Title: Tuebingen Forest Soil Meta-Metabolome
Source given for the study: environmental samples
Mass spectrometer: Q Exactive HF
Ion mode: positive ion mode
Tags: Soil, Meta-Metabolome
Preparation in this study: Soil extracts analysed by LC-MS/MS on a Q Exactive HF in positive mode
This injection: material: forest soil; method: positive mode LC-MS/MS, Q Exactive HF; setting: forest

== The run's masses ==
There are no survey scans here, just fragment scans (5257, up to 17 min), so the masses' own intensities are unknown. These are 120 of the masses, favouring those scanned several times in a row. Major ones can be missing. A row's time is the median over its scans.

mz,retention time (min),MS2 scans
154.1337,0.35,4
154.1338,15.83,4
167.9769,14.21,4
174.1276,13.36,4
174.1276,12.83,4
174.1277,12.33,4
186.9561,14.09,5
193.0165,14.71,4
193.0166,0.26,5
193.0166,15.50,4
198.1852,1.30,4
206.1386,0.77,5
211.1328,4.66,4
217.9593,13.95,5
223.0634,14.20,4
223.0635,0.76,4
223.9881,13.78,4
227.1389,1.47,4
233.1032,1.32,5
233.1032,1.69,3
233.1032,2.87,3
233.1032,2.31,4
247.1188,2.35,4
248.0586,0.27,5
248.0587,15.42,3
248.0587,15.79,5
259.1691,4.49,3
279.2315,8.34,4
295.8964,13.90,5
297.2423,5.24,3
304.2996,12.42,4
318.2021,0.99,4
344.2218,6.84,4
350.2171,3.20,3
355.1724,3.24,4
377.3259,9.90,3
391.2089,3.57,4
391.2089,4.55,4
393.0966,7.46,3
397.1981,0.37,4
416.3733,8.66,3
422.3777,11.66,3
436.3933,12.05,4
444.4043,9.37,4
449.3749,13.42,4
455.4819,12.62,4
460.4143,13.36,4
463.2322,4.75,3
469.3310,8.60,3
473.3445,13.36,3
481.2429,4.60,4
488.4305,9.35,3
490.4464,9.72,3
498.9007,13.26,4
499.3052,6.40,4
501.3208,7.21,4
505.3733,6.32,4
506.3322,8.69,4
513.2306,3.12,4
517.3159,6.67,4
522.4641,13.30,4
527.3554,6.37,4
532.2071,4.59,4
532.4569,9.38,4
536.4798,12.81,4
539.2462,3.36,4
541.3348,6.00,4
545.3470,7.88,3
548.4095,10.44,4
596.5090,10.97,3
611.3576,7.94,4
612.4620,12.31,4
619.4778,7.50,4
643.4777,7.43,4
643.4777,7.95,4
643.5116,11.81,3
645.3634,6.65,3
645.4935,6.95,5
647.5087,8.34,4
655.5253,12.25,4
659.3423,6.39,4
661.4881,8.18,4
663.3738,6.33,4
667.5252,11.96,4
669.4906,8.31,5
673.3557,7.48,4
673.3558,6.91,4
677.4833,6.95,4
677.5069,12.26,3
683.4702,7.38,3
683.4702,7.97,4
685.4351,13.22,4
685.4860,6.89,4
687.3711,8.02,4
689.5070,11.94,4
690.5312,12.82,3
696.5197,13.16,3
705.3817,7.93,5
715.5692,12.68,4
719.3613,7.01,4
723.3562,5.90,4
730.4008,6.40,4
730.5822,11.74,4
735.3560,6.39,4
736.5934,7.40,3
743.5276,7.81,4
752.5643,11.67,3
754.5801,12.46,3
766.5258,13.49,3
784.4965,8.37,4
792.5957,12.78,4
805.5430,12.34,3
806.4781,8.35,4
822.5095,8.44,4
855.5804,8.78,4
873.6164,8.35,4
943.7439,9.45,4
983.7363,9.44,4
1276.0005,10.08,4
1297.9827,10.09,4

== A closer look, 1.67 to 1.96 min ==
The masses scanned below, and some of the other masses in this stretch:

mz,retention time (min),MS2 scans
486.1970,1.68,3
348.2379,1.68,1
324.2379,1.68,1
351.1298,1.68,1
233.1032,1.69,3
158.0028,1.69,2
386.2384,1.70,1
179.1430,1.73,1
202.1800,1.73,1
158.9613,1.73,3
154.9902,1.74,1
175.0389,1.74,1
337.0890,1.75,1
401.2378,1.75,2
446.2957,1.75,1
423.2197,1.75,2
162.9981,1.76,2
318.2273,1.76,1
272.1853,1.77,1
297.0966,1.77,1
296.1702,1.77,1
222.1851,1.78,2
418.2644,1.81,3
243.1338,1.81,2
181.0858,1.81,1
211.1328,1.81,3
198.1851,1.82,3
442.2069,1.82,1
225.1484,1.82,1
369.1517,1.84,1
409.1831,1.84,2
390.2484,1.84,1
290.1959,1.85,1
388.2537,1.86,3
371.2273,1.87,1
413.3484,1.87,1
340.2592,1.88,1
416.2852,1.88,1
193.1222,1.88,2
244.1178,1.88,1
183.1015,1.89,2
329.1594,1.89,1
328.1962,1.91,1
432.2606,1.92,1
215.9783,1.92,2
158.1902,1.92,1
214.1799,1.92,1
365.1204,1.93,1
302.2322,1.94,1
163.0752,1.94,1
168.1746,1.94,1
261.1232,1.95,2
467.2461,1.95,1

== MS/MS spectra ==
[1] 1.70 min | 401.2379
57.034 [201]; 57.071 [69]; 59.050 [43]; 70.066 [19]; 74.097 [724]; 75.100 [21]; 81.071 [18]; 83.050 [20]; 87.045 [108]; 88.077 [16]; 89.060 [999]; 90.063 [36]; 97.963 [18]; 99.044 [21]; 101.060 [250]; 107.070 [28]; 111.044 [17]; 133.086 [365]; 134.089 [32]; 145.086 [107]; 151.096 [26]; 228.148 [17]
Likely formula C17H36O10 ([M+H]+, ion C17H37O10+).
Fragment ions:
- 101.060 C5H9O2+
- 89.060 C4H9O2+
- 87.045 C4H7O2+
- 59.050 C3H7O+
- 57.071 C4H9+
- 57.034 C3H5O+
Candidates for C17H36O10 [M+H]+, with the chance of each:
- OCCOCCOCCOCCOCC(O)COCCOCCOCCO (in silico) (0.08)
- OCCOCCOCCOCCOCC(CO)OCCOCCOCCO (in silico) (0.03)
- other (0.89)

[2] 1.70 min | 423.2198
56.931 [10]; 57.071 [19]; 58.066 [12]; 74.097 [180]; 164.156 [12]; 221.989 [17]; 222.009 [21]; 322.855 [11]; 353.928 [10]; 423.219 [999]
Elutes with scan 1, and together they fit one molecule, C17H36O10, as [M+H]+ there and [M+Na]+ here. So this ion is probably C17H36NaO10+.

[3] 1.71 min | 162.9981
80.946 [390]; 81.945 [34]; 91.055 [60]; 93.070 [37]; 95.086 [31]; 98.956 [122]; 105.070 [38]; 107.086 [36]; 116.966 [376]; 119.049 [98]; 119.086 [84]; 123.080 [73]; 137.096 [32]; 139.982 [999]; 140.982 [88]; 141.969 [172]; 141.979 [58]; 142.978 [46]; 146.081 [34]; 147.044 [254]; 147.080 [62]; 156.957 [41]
Reads as inorganic or metal-containing ion. A better scan would help confirm this.

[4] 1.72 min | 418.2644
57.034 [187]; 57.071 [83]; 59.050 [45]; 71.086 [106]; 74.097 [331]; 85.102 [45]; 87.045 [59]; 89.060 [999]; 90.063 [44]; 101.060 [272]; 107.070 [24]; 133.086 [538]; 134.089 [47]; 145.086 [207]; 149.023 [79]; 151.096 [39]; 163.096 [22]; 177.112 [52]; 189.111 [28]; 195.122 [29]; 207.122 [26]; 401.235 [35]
Appears at about the same time as scan 1, and together they fit one molecule, C17H36O10, as [M+H]+ there and [M+NH4]+ here. The ion is then C17H40NO10+.
Fragment ions:
- 177.112 C8H17O4+
- 149.023 C8H5O3+
- 101.060 C5H9O2+
- 89.060 C4H9O2+
- 87.045 C4H7O2+
- 85.102 C6H13+
- 71.086 C5H11+
- 59.050 C3H7O+
- 57.071 C4H9+
- 57.034 C3H5O+

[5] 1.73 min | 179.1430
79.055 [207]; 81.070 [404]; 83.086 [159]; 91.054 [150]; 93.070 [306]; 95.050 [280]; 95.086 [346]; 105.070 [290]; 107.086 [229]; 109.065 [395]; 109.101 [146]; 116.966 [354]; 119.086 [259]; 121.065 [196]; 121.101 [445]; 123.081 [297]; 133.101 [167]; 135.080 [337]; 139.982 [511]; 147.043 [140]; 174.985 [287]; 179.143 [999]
Likely formula C12H18O ([M+H]+, ion C12H19O+).
Fragment ions:
- 179.143 precursor
- 135.080 C9H11O+ loss of C3H8
- 123.081 C8H11O+ loss of C4H8
- 121.065 C8H9O+ loss of C4H10
- 119.086 C9H11+ loss of C3H8O
- 109.101 C8H13+ loss of C4H6O
- 109.065 C7H9O+ loss of C5H10
- 107.086 C8H11+ loss of C4H8O
- 105.070 C8H9+ loss of C4H10O
- 95.086 C7H11+ loss of C5H8O
- 95.050 C6H7O+ loss of C6H12
- 93.070 C7H9+ loss of C5H10O
- 91.054 C7H7+ loss of C5H12O
- 83.086 C6H11+ loss of C6H8O
- 81.070 C6H9+ loss of C6H10O
- 79.055 C6H7+
Candidates for C12H18O [M+H]+, with the chance of each:
- 1-ethenyl-2-methyl-5-prop-1-en-2-ylcyclohex-2-en-1-ol, C=CC1(O)CC(C(=C)C)CC=C1C (0.15)
- other (0.85)

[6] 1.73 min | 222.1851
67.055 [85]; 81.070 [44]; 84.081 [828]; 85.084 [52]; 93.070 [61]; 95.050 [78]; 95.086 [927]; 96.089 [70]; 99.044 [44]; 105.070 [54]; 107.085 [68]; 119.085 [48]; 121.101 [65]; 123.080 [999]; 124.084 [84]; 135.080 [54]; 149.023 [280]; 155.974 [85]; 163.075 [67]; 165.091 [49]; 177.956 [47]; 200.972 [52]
Ion formula C14H24NO+; adduct and structure open.
Fragment ions:
- 135.080 C9H11O+ loss of C5H13N
- 123.080 C8H11O+ loss of C6H13N
- 119.085 C9H11+
- 107.085 C8H11+
- 105.070 C8H9+
- 95.086 C7H11+
- 95.050 C6H7O+
- 93.070 C7H9+
- 84.081 C5H10N+
- 81.070 C6H9+
- 67.055 C5H7+

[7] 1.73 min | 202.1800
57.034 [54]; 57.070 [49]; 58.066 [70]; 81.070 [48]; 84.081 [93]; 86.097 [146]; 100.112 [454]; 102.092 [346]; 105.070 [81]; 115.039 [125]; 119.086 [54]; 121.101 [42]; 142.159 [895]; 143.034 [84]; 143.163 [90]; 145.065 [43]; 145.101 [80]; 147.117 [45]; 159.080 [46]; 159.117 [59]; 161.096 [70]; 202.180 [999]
Likely formula C11H23NO2 ([M+H]+, ion C11H24NO2+). Likely class: Carboxylic acids and derivatives.
Fragment ions:
- 202.180 precursor
- 142.159 C9H20N+ loss of C2H4O2
- 105.070 C8H9+
- 102.092 C5H12NO+
- 100.112 C6H14N+
- 86.097 C5H12N+
- 84.081 C5H10N+
- 81.070 C6H9+
- 58.066 C3H8N+
- 57.070 C4H9+
- 57.034 C3H5O+

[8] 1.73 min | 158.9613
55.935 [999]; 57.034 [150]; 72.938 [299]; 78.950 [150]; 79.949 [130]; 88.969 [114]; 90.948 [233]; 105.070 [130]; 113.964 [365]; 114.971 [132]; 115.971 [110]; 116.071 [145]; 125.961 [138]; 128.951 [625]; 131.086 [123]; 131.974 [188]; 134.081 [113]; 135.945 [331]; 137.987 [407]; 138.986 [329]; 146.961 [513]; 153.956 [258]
Reads as salt cluster ion.

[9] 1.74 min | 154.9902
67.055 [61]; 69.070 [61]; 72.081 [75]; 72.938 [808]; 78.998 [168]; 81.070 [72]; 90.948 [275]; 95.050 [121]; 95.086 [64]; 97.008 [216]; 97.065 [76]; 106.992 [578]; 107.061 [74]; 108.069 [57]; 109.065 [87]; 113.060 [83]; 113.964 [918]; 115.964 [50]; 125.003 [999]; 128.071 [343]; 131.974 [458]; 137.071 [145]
Reads as iron adduct ion (FeC4H7N2O+).

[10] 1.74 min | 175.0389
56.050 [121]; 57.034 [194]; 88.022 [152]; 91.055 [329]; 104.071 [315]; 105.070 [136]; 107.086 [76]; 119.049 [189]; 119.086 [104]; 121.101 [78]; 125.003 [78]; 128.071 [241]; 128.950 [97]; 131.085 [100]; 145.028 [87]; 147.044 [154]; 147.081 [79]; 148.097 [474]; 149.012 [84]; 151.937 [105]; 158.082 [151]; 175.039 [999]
Tentative composition C10H7O3+.

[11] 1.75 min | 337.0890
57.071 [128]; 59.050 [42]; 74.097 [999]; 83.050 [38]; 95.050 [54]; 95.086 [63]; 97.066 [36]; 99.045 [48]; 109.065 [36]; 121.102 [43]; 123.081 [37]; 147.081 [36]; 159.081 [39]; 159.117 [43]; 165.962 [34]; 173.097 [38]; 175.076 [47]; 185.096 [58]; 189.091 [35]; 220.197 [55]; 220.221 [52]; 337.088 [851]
Low-mass fragments fit 95.086 C7H11+, 95.050 C6H7O+.

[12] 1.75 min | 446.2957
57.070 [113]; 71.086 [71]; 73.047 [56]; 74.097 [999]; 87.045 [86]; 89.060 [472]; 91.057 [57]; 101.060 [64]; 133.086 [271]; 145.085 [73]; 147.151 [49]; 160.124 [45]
Ion formula C19H44NO10+; adduct and structure open.
Fragment ions:
- 101.060 C5H9O2+
- 89.060 C4H9O2+
- 87.045 C4H7O2+
- 71.086 C5H11+
- 57.070 C4H9+

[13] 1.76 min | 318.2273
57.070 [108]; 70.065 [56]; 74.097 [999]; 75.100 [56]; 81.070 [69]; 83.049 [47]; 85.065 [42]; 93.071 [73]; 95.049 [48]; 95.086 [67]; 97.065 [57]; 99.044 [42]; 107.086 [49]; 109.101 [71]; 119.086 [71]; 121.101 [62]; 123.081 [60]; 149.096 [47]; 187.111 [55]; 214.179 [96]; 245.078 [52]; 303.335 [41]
Tentative composition C16H32NO5+.
Fragment ions:
- 214.179 C12H24NO2+
- 187.111 C13H15O+
- 149.096 C10H13O+
- 123.081 C8H11O+
- 119.086 C9H11+
- 109.101 C8H13+
- 107.086 C8H11+
- 99.044 C5H7O2+
- 97.065 C6H9O+
- 95.086 C7H11+
- 95.049 C6H7O+
- 93.071 C7H9+
- 85.065 C5H9O+
- 83.049 C5H7O+
- 81.070 C6H9+
- 74.097 C4H12N+
- 70.065 C4H8N+
- 57.070 C4H9+

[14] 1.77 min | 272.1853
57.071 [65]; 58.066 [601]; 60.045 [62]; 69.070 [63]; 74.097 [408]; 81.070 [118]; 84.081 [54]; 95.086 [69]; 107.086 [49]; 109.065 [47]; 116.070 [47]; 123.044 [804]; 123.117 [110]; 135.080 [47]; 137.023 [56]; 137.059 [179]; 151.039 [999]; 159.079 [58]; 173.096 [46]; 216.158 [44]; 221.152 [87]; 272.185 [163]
Tentative composition C14H26NO4+.
Fragment ions:
- 272.185 precursor
- 173.096 C12H13O+
- 137.059 C8H9O2+
- 137.023 C7H5O3+
- 135.080 C9H11O+
- 123.044 C7H7O2+
- 116.070 C5H10NO2+
- 109.065 C7H9O+
- 107.086 C8H11+
- 95.086 C7H11+
- 84.081 C5H10N+
- 81.070 C6H9+
- 74.097 C4H12N+
- 69.070 C5H9+
- 60.045 C2H6NO+
- 58.066 C3H8N+
- 57.071 C4H9+

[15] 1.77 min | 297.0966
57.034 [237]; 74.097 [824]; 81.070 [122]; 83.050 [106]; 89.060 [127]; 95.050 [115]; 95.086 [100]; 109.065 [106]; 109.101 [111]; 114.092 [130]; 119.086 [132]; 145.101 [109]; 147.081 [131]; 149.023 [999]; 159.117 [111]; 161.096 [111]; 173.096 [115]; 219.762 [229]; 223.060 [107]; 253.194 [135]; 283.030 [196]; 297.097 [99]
Tentative composition C14H17O7+.
Fragment ions:
- 297.097 precursor
- 223.060 C11H11O5+ loss of C3H6O2
- 173.096 C12H13O+
- 161.096 C11H13O+
- 149.023 C8H5O3+
- 147.081 C10H11O+
- 119.086 C9H11+
- 109.101 C8H13+
- 109.065 C7H9O+
- 95.086 C7H11+
- 95.050 C6H7O+
- 89.060 C4H9O2+
- 83.050 C5H7O+
- 81.070 C6H9+
- 57.034 C3H5O+

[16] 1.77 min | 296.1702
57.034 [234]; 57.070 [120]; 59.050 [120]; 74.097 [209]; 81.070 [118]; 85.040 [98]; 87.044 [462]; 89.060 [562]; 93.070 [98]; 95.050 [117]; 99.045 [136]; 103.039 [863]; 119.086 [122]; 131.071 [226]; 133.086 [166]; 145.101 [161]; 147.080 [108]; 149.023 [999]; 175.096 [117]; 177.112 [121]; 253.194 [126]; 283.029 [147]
Tentative composition C12H26NO7+.
Fragment ions:
- 177.112 C8H17O4+
- 175.096 C8H15O4+
- 149.023 C8H5O3+
- 147.080 C10H11O+
- 131.071 C6H11O3+
- 119.086 C9H11+
- 103.039 C4H7O3+
- 99.045 C5H7O2+
- 95.050 C6H7O+
- 93.070 C7H9+
- 89.060 C4H9O2+
- 87.044 C4H7O2+
- 81.070 C6H9+
- 74.097 C4H12N+
- 59.050 C3H7O+
- 57.070 C4H9+
- 57.034 C3H5O+

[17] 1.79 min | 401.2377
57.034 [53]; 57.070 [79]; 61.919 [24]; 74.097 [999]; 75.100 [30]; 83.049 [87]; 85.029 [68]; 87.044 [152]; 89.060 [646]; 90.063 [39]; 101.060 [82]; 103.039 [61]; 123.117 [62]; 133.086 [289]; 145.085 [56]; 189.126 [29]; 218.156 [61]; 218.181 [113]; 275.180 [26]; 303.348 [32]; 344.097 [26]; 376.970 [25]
Ion formula C17H37O10+; adduct and structure open. Another ion of the same compound would help confirm this. Much of the strong signal is not assigned to this ion.

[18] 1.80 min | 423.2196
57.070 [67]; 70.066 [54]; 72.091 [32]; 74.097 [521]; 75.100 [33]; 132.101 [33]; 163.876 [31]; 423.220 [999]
Elutes with scan 1, and together they fit one molecule, C17H36O10, as [M+H]+ there and [M+Na]+ here. Going by this scan only: Low-mass fragments fit 74.097 C4H12N+, 57.070 C4H9+.

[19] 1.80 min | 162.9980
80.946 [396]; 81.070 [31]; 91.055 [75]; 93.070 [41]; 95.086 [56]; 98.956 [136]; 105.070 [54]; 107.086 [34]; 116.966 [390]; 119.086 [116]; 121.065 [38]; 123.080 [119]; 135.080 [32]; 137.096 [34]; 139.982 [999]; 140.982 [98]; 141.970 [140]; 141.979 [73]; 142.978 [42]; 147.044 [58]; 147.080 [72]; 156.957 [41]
Reads as inorganic or metal-containing ion.

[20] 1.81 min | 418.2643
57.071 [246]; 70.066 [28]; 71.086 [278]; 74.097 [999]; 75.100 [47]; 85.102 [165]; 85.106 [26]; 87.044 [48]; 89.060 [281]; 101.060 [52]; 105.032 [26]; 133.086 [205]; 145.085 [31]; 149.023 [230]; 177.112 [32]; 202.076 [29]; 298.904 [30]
Elutes with scan 1, and the two masses fit one molecule, C17H36O10, as [M+H]+ there and [M+NH4]+ here. That would make the ion C17H40NO10+.
Fragment ions:
- 149.023 C8H5O3+
- 101.060 C5H9O2+
- 89.060 C4H9O2+
- 87.044 C4H7O2+
- 85.102 C6H13+
- 71.086 C5H11+
- 57.071 C4H9+

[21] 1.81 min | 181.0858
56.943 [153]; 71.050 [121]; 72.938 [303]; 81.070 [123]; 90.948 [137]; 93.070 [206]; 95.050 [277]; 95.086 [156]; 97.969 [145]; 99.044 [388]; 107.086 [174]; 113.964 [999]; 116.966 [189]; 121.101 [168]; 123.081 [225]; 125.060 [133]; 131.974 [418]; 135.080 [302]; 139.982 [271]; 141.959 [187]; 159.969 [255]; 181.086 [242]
Tentative composition C10H13O3+. Much of the strong signal is not assigned to this ion.

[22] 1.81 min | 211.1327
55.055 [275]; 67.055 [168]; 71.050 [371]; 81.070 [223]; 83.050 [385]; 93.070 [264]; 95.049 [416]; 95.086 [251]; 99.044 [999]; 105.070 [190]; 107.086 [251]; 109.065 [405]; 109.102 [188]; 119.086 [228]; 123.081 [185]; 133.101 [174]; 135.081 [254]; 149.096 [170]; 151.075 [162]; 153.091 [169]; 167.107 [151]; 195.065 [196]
Ion formula C12H19O3+; adduct and structure open.
Fragment ions:
- 167.107 C10H15O2+ loss of C2H4O
- 153.091 C9H13O2+ loss of C3H6O
- 151.075 C9H11O2+ loss of C3H8O
- 149.096 C10H13O+ loss of C2H6O2
- 135.081 C9H11O+ loss of C3H8O2
- 123.081 C8H11O+ loss of C4H8O2
- 119.086 C9H11+ loss of C3H8O3
- 109.102 C8H13+
- 109.065 C7H9O+
- 107.086 C8H11+
- 105.070 C8H9+
- 99.044 C5H7O2+
- 95.086 C7H11+
- 95.049 C6H7O+
- 93.070 C7H9+
- 83.050 C5H7O+
- 81.070 C6H9+
- 71.050 C4H7O+
- 67.055 C5H7+
- 55.055 C4H7+

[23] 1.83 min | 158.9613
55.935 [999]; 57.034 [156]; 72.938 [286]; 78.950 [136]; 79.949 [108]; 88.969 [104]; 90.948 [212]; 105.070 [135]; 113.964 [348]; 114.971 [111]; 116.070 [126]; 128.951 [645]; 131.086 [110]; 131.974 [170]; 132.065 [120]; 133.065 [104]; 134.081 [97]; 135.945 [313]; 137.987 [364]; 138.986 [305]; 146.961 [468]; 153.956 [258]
Reads as salt cluster ion.

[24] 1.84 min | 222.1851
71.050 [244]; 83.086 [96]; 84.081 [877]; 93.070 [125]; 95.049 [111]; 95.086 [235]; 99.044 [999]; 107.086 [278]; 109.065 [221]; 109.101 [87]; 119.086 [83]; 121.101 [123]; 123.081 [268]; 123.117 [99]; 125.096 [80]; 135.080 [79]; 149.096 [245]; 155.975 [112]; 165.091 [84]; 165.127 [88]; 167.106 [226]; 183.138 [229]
Tentative composition C14H24NO+.
Fragment ions:
- 165.127 C11H17O+ loss of C3H7N
- 149.096 C10H13O+ loss of C4H11N
- 135.080 C9H11O+ loss of C5H13N
- 125.096 C8H13O+ loss of C6H11N
- 123.081 C8H11O+ loss of C6H13N
- 119.086 C9H11+
- 109.101 C8H13+
- 109.065 C7H9O+
- 107.086 C8H11+
- 95.086 C7H11+
- 95.049 C6H7O+
- 93.070 C7H9+
- 84.081 C5H10N+
- 83.086 C6H11+
- 71.050 C4H7O+

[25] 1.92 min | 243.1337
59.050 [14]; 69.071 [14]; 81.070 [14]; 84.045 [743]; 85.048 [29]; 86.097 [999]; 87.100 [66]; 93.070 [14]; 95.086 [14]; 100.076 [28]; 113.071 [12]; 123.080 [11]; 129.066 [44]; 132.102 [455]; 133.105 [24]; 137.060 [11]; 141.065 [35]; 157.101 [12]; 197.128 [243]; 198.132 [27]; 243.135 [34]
Level 3: related to the [M+H]+ ion of Pyroglutamylvaline, CC(C)C(NC(=O)C1CCC(=O)N1)C(=O)O, with +CH2 (+14.0157 Da). Formula C11H18N2O4, [M+H]+. Suggests one more CH2 (methylated form or homolog). The link is tentative.
Fragment ions:
- 243.135 precursor
- 197.128 C10H17N2O2+ loss of CH2O2
- 132.102 C6H14NO2+
- 129.066 C5H9N2O2+
- 100.076 C5H10NO+
- 86.097 C5H12N+
- 84.045 C4H6NO+
- 69.071 C5H9+

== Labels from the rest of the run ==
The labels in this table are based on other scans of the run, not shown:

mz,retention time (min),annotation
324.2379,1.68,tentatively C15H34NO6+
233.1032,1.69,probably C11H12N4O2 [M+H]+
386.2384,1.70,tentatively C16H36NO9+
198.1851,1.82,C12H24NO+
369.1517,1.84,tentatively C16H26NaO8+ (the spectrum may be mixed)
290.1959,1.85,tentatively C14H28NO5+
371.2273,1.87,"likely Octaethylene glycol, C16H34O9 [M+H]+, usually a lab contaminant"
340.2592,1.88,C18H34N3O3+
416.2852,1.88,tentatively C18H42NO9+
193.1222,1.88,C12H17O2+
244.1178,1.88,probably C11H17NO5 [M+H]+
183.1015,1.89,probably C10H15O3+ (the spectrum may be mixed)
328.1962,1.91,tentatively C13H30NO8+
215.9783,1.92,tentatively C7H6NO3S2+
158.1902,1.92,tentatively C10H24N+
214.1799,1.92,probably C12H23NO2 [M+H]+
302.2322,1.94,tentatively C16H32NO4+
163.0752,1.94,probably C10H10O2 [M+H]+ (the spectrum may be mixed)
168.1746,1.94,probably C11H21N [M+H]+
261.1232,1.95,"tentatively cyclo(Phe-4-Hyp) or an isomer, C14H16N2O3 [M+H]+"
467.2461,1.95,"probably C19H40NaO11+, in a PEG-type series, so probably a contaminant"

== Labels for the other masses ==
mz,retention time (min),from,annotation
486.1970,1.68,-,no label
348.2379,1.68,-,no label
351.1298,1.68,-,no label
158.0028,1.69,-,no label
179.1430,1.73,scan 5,probably C12H18O [M+H]+
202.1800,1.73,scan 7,probably C11H23NO2 [M+H]+
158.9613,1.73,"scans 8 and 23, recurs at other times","probably a salt cluster ion (perhaps background, or a peak's tail)"
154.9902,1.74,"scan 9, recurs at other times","probably an iron adduct ion (perhaps background, or a peak's tail)"
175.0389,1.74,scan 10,tentatively C10H7O3+
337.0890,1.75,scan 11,no label
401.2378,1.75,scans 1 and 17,probably C17H36O10 [M+H]+
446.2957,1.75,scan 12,C19H44NO10+
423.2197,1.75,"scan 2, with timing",probably [M+Na]+ of the molecule that gives 401.2378 (C17H36O10)
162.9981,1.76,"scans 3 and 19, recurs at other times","probably an inorganic or metal-containing ion (perhaps background, or a peak's tail)"
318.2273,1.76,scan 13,tentatively C16H32NO5+
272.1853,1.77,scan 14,tentatively C14H26NO4+
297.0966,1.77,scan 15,tentatively C14H17O7+
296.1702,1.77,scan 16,tentatively C12H26NO7+
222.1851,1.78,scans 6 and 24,C14H24NO+
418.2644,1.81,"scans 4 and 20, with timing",probably [M+NH4]+ of the molecule that gives 401.2378 (C17H36O10)
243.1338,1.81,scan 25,probably C11H18N2O4 [M+H]+
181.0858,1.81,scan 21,tentatively C10H13O3+ (the spectrum may be mixed)
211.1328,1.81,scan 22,C12H19O3+
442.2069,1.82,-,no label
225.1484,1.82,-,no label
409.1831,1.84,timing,"probably [M+K]+ of the molecule that gives 371.2273 (likely Octaethylene glycol), usually a lab contaminant"
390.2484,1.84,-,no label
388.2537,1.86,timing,"probably [M+NH4]+ of the molecule that gives 371.2273 (likely Octaethylene glycol), usually a lab contaminant"
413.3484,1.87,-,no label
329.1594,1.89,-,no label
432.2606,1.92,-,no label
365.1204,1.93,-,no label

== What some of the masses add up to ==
- At 1.75 min, 3 masses probably come from one molecule, C17H36O10: 401.2378 [M+H]+, 423.2197 [M+Na]+ and 418.2644 [M+NH4]+.
- At 1.87 min, 3 masses probably come from one molecule, likely Octaethylene glycol (C16H34O9), usually a lab contaminant: 371.2273 [M+H]+, 388.2537 [M+NH4]+ and 409.1831 [M+K]+.